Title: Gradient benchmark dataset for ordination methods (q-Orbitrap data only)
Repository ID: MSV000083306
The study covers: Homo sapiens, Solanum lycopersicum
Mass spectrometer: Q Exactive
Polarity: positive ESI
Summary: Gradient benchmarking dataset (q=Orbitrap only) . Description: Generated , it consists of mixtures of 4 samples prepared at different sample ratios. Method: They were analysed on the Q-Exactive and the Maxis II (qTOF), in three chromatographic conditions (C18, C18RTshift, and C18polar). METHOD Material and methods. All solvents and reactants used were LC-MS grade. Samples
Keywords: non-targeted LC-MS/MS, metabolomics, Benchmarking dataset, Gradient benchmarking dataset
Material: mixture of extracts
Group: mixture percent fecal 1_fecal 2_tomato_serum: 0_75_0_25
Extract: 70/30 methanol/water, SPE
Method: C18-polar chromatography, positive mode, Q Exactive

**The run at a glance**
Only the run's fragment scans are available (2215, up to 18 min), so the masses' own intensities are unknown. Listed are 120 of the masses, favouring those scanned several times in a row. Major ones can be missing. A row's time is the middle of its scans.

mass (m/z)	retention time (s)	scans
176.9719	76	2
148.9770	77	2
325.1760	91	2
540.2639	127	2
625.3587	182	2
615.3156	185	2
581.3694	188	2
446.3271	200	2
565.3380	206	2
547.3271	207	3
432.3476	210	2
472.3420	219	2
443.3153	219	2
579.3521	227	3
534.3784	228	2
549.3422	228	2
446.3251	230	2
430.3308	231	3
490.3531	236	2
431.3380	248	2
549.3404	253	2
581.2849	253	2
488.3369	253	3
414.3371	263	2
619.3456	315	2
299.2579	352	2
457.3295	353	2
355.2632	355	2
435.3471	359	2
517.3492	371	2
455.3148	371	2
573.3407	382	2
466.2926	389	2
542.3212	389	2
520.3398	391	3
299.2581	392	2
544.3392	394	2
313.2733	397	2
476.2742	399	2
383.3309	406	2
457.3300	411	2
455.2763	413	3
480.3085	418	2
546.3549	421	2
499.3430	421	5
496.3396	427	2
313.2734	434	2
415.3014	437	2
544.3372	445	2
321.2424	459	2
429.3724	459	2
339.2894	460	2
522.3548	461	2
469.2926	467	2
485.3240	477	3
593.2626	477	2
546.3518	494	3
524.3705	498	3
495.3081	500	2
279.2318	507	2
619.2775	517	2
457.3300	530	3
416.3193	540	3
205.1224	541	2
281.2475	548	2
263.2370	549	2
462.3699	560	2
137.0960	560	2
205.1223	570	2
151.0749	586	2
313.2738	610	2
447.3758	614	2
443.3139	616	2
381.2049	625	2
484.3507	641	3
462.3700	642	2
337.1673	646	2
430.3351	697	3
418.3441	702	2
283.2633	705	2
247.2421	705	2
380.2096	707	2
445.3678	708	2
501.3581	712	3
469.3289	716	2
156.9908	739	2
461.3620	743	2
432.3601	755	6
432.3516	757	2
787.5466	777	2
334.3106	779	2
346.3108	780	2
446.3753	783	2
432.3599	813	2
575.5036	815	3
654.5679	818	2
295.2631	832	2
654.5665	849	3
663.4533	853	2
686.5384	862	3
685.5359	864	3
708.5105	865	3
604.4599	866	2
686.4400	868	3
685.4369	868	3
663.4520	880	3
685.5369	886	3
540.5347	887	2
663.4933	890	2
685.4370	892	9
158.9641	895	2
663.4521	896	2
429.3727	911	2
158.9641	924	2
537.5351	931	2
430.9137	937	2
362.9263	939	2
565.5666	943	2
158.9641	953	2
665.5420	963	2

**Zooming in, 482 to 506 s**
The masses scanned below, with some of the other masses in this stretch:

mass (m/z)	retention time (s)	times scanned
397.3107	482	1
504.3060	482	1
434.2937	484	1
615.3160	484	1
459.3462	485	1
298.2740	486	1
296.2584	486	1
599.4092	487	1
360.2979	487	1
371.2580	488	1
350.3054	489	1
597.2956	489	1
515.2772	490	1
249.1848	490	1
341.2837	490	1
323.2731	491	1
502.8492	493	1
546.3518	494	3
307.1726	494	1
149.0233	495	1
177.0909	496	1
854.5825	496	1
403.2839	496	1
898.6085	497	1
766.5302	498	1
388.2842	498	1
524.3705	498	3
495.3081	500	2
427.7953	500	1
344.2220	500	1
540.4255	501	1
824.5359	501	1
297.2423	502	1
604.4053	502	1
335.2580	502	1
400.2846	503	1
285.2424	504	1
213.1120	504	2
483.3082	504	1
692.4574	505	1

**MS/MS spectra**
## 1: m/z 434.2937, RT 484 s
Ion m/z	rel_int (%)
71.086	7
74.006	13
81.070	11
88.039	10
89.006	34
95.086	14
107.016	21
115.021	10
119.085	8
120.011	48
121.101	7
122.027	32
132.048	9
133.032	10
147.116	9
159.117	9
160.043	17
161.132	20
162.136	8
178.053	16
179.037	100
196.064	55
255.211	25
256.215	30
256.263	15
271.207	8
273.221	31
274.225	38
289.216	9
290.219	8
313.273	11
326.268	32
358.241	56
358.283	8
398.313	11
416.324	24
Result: Ion C22H44NO5S+, likely [M+H]+ of C22H43NO5S; structure open. Class: Carboxylic acids and derivatives.
Fragment ions:
358.241 C19H36NO3S+ loss of C3H8O2
326.268 C19H36NO3+
313.273 C19H37O3+
289.216 C19H29O2+
273.221 C19H29O+
256.263 C16H34NO+
255.211 C19H27+
196.064 C6H14NO4S+
179.037 C6H11O4S+
178.053 C6H12NO3S+
161.132 C12H17+
160.043 C6H10NO2S+
159.117 C12H15+
147.116 C11H15+
133.032 C5H9O2S+
132.048 C5H10NOS+
122.027 C3H8NO2S+
121.101 C9H13+
120.011 C3H6NO2S+
119.085 C9H11+
115.021 C5H7OS+
107.016 C3H7O2S+
95.086 C7H11+
89.006 C3H5OS+
88.039 C3H6NO2+
81.070 C6H9+
74.006 C2H4NS+
71.086 C5H11+
Candidates for C22H43NO5S [M+H]+, with the chance of each:
CCCCCCCCCCCCCCCC(=O)NC(CSCC(O)CO)C(=O)O 0.50
CCCCCCCCCCCCCCCC(=O)NC(CSC(CO)CO)C(=O)O 0.09
other 0.41

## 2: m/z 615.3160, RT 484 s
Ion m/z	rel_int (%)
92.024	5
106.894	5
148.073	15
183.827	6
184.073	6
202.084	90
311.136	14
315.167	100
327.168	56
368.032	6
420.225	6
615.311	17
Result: Ion C33H44N4NaO6+, likely [M+Na]+ of C33H44N4O6; structure open. Class: Tetrapyrroles and derivatives.
Fragment ions:
615.311 precursor
420.225 C23H31N3NaO3+
327.168 C17H24N2NaO3+
315.167 C16H24N2NaO3+
202.084 C10H13NNaO2+
148.073 C7H11NNaO+
92.024 C4H2N3+
Candidates for C33H44N4O6 [M+Na]+, with the chance of each:
C=CC1=C(C)C(Cc2[nH]c(CC3=C(CCC(=O)O)C(C)C(=CC4NC(=O)C(C)C4CC)N3)c(CCC(=O)O)c2C)NC1=O 0.14
other 0.86

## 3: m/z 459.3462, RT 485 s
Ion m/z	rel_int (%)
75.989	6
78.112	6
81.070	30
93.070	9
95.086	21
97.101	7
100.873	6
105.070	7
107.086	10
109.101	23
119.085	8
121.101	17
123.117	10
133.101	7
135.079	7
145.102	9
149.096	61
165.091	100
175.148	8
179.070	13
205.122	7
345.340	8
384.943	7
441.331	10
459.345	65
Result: Tentative composition C29H47O4+. This ion alone may not settle the call.
Fragment ions:
459.345 precursor
205.122 C13H17O2+
179.070 C10H11O3+
175.148 C13H19+
165.091 C10H13O2+
149.096 C10H13O+
145.102 C11H13+
135.079 C9H11O+
133.101 C10H13+
123.117 C9H15+
121.101 C9H13+
119.085 C9H11+
109.101 C8H13+
107.086 C8H11+
105.070 C8H9+
97.101 C7H13+
95.086 C7H11+
93.070 C7H9+
81.070 C6H9+

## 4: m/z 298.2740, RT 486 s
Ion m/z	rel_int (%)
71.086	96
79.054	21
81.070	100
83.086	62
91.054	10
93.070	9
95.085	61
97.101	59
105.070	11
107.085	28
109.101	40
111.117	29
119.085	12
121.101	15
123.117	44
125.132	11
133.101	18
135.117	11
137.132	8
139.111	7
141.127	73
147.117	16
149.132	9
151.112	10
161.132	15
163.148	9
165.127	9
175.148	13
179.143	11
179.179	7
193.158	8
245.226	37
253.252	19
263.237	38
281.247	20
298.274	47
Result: Ion formula C18H36NO2+; adduct and structure open. Class: Fatty Acyls.
Fragment ions:
298.274 precursor
281.247 C18H33O2+ loss of NH3
263.237 C18H31O+ loss of H2O + NH3
253.252 C17H33O+ loss of CH3NO
245.226 C18H29+ loss of 2 H2O + NH3
179.179 C13H23+
163.148 C12H19+
161.132 C12H17+
151.112 C10H15O+
149.132 C11H17+
147.117 C11H15+
141.127 C9H17O+
139.111 C9H15O+
137.132 C10H17+
135.117 C10H15+
133.101 C10H13+
125.132 C9H17+
123.117 C9H15+
121.101 C9H13+
119.085 C9H11+
111.117 C8H15+
109.101 C8H13+
107.085 C8H11+
105.070 C8H9+
97.101 C7H13+
95.085 C7H11+
93.070 C7H9+
91.054 C7H7+
83.086 C6H11+
81.070 C6H9+
79.054 C6H7+
71.086 C5H11+

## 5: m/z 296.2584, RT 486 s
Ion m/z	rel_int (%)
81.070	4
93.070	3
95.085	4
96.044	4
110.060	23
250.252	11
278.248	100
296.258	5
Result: Ion formula C18H34NO2+; adduct and structure open.
Fragment ions:
296.258 precursor
278.248 C18H32NO+ loss of H2O
250.252 C17H32N+ loss of CH2O2
110.060 C6H8NO+
96.044 C5H6NO+

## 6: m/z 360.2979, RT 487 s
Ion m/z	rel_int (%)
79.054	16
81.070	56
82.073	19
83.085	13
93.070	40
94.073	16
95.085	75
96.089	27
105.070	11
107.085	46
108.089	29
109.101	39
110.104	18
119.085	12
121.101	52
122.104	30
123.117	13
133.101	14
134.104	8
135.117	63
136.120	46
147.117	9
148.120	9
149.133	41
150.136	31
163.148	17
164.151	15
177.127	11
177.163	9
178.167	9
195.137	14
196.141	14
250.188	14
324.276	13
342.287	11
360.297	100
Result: Tentatively Lithocholic acid, CC(CCC(=O)O)C1CCC2C3CCC4CC(O)CCC4(C)C3CCC12C or a related isomer (C24H40O3, [M+H-H2O]+). The selected precursor is its M+1 isotope peak.

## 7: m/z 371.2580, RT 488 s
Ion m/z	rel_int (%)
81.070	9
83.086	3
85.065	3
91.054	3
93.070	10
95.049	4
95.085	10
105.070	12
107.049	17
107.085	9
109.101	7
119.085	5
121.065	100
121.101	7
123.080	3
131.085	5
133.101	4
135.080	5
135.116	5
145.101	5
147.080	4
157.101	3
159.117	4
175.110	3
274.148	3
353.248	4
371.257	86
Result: Ion C24H35O3+, likely [M+H]+ of C24H34O3; structure open.
Fragment ions:
371.257 precursor
145.101 C11H13+
135.116 C10H15+
135.080 C9H11O+
133.101 C10H13+
131.085 C10H11+
121.101 C9H13+
121.065 C8H9O+
119.085 C9H11+
109.101 C8H13+
107.085 C8H11+
107.049 C7H7O+
105.070 C8H9+
95.085 C7H11+
95.049 C6H7O+
93.070 C7H9+
81.070 C6H9+
Candidates for C24H34O3 [M+H]+, with the chance of each:
3-Oxochola-1,4-dien-24-oic Acid, CC(CCC(=O)O)C1CCC2C3CCC4=CC(=O)C=CC4(C)C3CCC12C 0.33
CC12CC3(CC3)C(=O)C=C1CCC1C2CCC2(C)C(CCC(=O)O)CCC12 0.04
other 0.63

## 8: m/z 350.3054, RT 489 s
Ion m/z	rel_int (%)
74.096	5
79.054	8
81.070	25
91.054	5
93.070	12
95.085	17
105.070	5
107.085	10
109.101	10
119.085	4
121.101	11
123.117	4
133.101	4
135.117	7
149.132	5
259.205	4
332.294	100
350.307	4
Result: Ion formula C22H40NO2+; adduct and structure open.
Fragment ions:
350.307 precursor
332.294 C22H38NO+ loss of H2O
149.132 C11H17+
135.117 C10H15+
121.101 C9H13+
119.085 C9H11+
109.101 C8H13+
107.085 C8H11+
105.070 C8H9+
95.085 C7H11+
93.070 C7H9+
91.054 C7H7+
81.070 C6H9+
79.054 C6H7+
74.096 C4H12N+

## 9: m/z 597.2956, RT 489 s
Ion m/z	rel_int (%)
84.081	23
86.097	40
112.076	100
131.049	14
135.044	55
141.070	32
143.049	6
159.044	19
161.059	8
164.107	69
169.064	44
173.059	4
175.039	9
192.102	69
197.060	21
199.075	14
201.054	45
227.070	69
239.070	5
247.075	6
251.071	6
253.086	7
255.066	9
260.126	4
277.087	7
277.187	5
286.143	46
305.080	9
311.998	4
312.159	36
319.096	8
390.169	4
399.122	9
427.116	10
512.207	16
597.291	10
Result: Ion C36H41N2O6+, likely [M+H]+ of C36H40N2O6; structure open. Class: Benzodioxoles.
Fragment ions:
597.291 precursor
512.207 C31H30NO6+ loss of C5H11N
427.116 C26H19O6+
399.122 C25H19O5+
390.169 C24H24NO4+
319.096 C20H15O4+
312.159 C19H22NO3+
305.080 C19H13O4+
286.143 C17H20NO3+
277.087 C18H13O3+
253.086 C16H13O3+
251.071 C16H11O3+
247.075 C17H11O2+
239.070 C15H11O3+
227.070 C14H11O3+
201.054 C12H9O3+
199.075 C13H11O2+
197.060 C13H9O2+
192.102 C11H14NO2+
175.039 C10H7O3+
169.064 C12H9O+
164.107 C10H14NO+
161.059 C10H9O2+
159.044 C10H7O2+
143.049 C10H7O+
141.070 C11H9+
135.044 C8H7O2+
131.049 C9H7O+
112.076 C6H10NO+
86.097 C5H12N+
84.081 C5H10N+

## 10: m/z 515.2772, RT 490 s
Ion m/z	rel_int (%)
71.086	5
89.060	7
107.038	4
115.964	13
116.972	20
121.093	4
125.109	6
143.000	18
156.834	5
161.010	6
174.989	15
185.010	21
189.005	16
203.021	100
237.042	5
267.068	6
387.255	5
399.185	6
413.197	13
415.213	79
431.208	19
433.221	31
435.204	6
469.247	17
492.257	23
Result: Tentative composition C31H40NaO5+. This ion alone may not settle the call. Much of the strong signal is not assigned to this ion.

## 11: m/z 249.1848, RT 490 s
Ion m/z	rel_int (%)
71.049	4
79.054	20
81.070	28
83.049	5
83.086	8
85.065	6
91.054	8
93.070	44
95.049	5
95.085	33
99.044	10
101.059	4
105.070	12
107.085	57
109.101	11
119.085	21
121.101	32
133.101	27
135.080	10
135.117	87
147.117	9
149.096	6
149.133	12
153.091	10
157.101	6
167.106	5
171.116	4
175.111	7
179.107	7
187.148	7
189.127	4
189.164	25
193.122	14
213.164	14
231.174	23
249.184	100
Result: Ion formula C16H25O2+; adduct and structure open.
Fragment ions:
249.184 precursor
231.174 C16H23O+ loss of H2O
213.164 C16H21+ loss of 2 H2O
193.122 C12H17O2+ loss of C4H8
189.164 C14H21+ loss of C2H4O2
189.127 C13H17O+ loss of C3H8O
187.148 C14H19+ loss of C2H6O2
179.107 C11H15O2+ loss of C5H10
175.111 C12H15O+ loss of C4H10O
171.116 C13H15+
167.106 C10H15O2+ loss of C6H10
153.091 C9H13O2+ loss of C7H12
149.133 C11H17+
149.096 C10H13O+
147.117 C11H15+
135.117 C10H15+
135.080 C9H11O+
133.101 C10H13+
121.101 C9H13+
119.085 C9H11+
109.101 C8H13+
107.085 C8H11+
105.070 C8H9+
101.059 C5H9O2+
99.044 C5H7O2+
95.085 C7H11+
95.049 C6H7O+
93.070 C7H9+
91.054 C7H7+
85.065 C5H9O+
83.086 C6H11+
83.049 C5H7O+
81.070 C6H9+
79.054 C6H7+
71.049 C4H7O+

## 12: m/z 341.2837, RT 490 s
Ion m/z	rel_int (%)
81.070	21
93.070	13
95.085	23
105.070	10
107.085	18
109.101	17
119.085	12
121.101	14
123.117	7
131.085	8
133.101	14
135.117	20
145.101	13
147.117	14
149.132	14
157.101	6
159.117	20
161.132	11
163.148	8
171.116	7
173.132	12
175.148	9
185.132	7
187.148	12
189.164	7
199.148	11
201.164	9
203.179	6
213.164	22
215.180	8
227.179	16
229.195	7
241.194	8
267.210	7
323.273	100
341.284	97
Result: Ion formula C24H37O+; adduct and structure open. Class: Steroids and steroid derivatives.
Fragment ions:
341.284 precursor
323.273 C24H35+ loss of H2O
267.210 C20H27+ loss of C4H10O
241.194 C18H25+
229.195 C17H25+
227.179 C17H23+
215.180 C16H23+
213.164 C16H21+
203.179 C15H23+
201.164 C15H21+
199.148 C15H19+
189.164 C14H21+
187.148 C14H19+
185.132 C14H17+
175.148 C13H19+
173.132 C13H17+
171.116 C13H15+
163.148 C12H19+
161.132 C12H17+
159.117 C12H15+
157.101 C12H13+
149.132 C11H17+
147.117 C11H15+
145.101 C11H13+
135.117 C10H15+
133.101 C10H13+
131.085 C10H11+
123.117 C9H15+
121.101 C9H13+
119.085 C9H11+
109.101 C8H13+
107.085 C8H11+
105.070 C8H9+
95.085 C7H11+
93.070 C7H9+
81.070 C6H9+
Candidates, with the chance of each:
CC(CCC=O)C1CCC2C3CCC4CC(O)CCC4(C)C3=CCC12C as [M+H-H2O]+ 0.04
CC(=O)CCCC1CCC2C3CC=C4CC(O)CCC4(C)C3CCC12C as [M+H-H2O]+ 0.03
Lithocholic acid, CC(CCC(=O)O)C1CCC2C3CCC4CC(O)CCC4(C)C3CCC12C as [M+H-2H2O]+ 0.03
other 0.90

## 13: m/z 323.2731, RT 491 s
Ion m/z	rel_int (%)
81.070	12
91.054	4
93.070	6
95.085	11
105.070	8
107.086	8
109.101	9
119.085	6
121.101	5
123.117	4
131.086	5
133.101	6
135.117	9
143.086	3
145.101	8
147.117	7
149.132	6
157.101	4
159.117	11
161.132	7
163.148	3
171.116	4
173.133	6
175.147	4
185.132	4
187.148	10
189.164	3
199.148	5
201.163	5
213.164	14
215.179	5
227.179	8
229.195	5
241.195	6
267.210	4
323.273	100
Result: Ion formula C24H35+; adduct and structure open.
Fragment ions:
323.273 precursor
267.210 C20H27+ loss of C4H8
241.195 C18H25+ loss of C6H10
229.195 C17H25+ loss of C7H10
227.179 C17H23+ loss of C7H12
215.179 C16H23+
213.164 C16H21+
201.163 C15H21+
199.148 C15H19+
189.164 C14H21+
187.148 C14H19+
185.132 C14H17+
175.147 C13H19+
173.133 C13H17+
171.116 C13H15+
163.148 C12H19+
161.132 C12H17+
159.117 C12H15+
157.101 C12H13+
149.132 C11H17+
147.117 C11H15+
145.101 C11H13+
143.086 C11H11+
135.117 C10H15+
133.101 C10H13+
131.086 C10H11+
123.117 C9H15+
121.101 C9H13+
119.085 C9H11+
109.101 C8H13+
107.086 C8H11+
105.070 C8H9+
95.085 C7H11+
93.070 C7H9+
91.054 C7H7+
81.070 C6H9+

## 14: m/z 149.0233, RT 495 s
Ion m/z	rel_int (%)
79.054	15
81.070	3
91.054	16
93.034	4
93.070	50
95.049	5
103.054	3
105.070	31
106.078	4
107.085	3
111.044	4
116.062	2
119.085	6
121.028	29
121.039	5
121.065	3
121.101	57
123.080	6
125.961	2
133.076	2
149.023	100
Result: Tentative composition C8H5O3+. May be an in-source fragment.

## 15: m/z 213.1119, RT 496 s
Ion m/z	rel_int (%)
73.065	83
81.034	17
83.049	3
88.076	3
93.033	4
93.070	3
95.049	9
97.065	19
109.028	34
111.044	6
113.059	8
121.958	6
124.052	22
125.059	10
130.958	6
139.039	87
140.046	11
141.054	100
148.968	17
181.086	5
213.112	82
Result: Ion C11H17O4+, likely [M+H]+ of C11H16O4; structure open.
Fragment ions:
213.112 precursor
181.086 C10H13O3+ loss of CH4O
141.054 C7H9O3+ loss of C4H8O
140.046 C7H8O3+•
139.039 C7H7O3+ loss of C4H10O
125.059 C7H9O2+ loss of C4H8O2
124.052 C7H8O2+•
113.059 C6H9O2+
111.044 C6H7O2+
109.028 C6H5O2+
97.065 C6H9O+
95.049 C6H7O+
81.034 C5H5O+
73.065 C4H9O+

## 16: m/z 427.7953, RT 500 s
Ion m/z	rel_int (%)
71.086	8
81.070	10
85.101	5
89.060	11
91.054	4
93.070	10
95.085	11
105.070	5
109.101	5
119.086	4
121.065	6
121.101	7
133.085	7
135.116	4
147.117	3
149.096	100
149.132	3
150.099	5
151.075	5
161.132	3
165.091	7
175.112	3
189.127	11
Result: Fragments with one fitting formula: 165.091 C10H13O2+, 149.096 C10H13O+, 133.085 C6H13O3+, 121.101 C9H13+, 121.065 C8H9O+, 109.101 C8H13+, 105.070 C8H9+, 95.085 C7H11+, 93.070 C7H9+, 89.060 C4H9O2+, 81.070 C6H9+, 71.086 C5H11+.

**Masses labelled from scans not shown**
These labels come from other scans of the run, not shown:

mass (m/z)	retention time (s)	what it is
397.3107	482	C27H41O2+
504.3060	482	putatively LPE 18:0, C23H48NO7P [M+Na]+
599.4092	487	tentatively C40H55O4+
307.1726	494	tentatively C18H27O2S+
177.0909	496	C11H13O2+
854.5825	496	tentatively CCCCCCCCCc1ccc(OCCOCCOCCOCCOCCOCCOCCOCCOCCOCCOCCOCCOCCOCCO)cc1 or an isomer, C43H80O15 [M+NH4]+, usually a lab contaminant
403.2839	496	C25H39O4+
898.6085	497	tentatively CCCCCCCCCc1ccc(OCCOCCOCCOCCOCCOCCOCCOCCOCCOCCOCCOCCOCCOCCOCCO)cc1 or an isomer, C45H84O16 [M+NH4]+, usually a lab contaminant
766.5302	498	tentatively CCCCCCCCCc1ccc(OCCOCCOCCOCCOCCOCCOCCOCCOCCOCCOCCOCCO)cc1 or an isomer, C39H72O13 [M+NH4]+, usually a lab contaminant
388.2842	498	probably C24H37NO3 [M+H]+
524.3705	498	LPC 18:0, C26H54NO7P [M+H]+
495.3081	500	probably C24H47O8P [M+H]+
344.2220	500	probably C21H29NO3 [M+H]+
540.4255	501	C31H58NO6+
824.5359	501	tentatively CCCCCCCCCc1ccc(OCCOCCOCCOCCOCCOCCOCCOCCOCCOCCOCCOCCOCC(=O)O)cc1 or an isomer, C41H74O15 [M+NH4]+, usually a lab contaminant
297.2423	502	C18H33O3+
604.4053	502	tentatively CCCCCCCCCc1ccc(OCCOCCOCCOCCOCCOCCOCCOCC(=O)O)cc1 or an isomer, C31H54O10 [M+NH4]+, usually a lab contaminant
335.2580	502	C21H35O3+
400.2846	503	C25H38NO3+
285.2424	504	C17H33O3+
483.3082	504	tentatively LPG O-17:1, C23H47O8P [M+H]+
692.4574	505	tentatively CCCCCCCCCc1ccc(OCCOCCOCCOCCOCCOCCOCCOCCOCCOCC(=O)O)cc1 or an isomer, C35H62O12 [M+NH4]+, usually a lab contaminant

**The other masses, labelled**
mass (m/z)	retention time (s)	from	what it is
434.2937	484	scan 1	probably C22H43NO5S [M+H]+
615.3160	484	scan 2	probably C33H44N4O6 [M+Na]+
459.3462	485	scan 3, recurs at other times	tentatively C29H47O4+ (perhaps background, or a peak's tail)
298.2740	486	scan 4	C18H36NO2+
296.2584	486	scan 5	C18H34NO2+
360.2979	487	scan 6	perhaps an isotope peak of C24H39O2+
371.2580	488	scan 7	probably C24H34O3 [M+H]+
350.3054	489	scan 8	C22H40NO2+
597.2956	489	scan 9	probably C36H40N2O6 [M+H]+
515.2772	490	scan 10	tentatively C31H40NaO5+ (the spectrum may be mixed)
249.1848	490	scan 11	C16H25O2+
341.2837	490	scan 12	C24H37O+
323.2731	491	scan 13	C24H35+
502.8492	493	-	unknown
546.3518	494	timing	probably [M+Na]+ of the molecule that gives 524.3705 (LPC 18:0)
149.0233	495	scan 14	tentatively C8H5O3+
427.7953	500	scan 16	unknown
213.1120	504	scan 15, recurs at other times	probably C11H16O4 [M+H]+ (perhaps background, or a peak's tail)

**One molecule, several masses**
- At 498 s, 2 masses probably come from one molecule, LPC 18:0 (C26H54NO7P): 524.3705 [M+H]+ and 546.3518 [M+Na]+.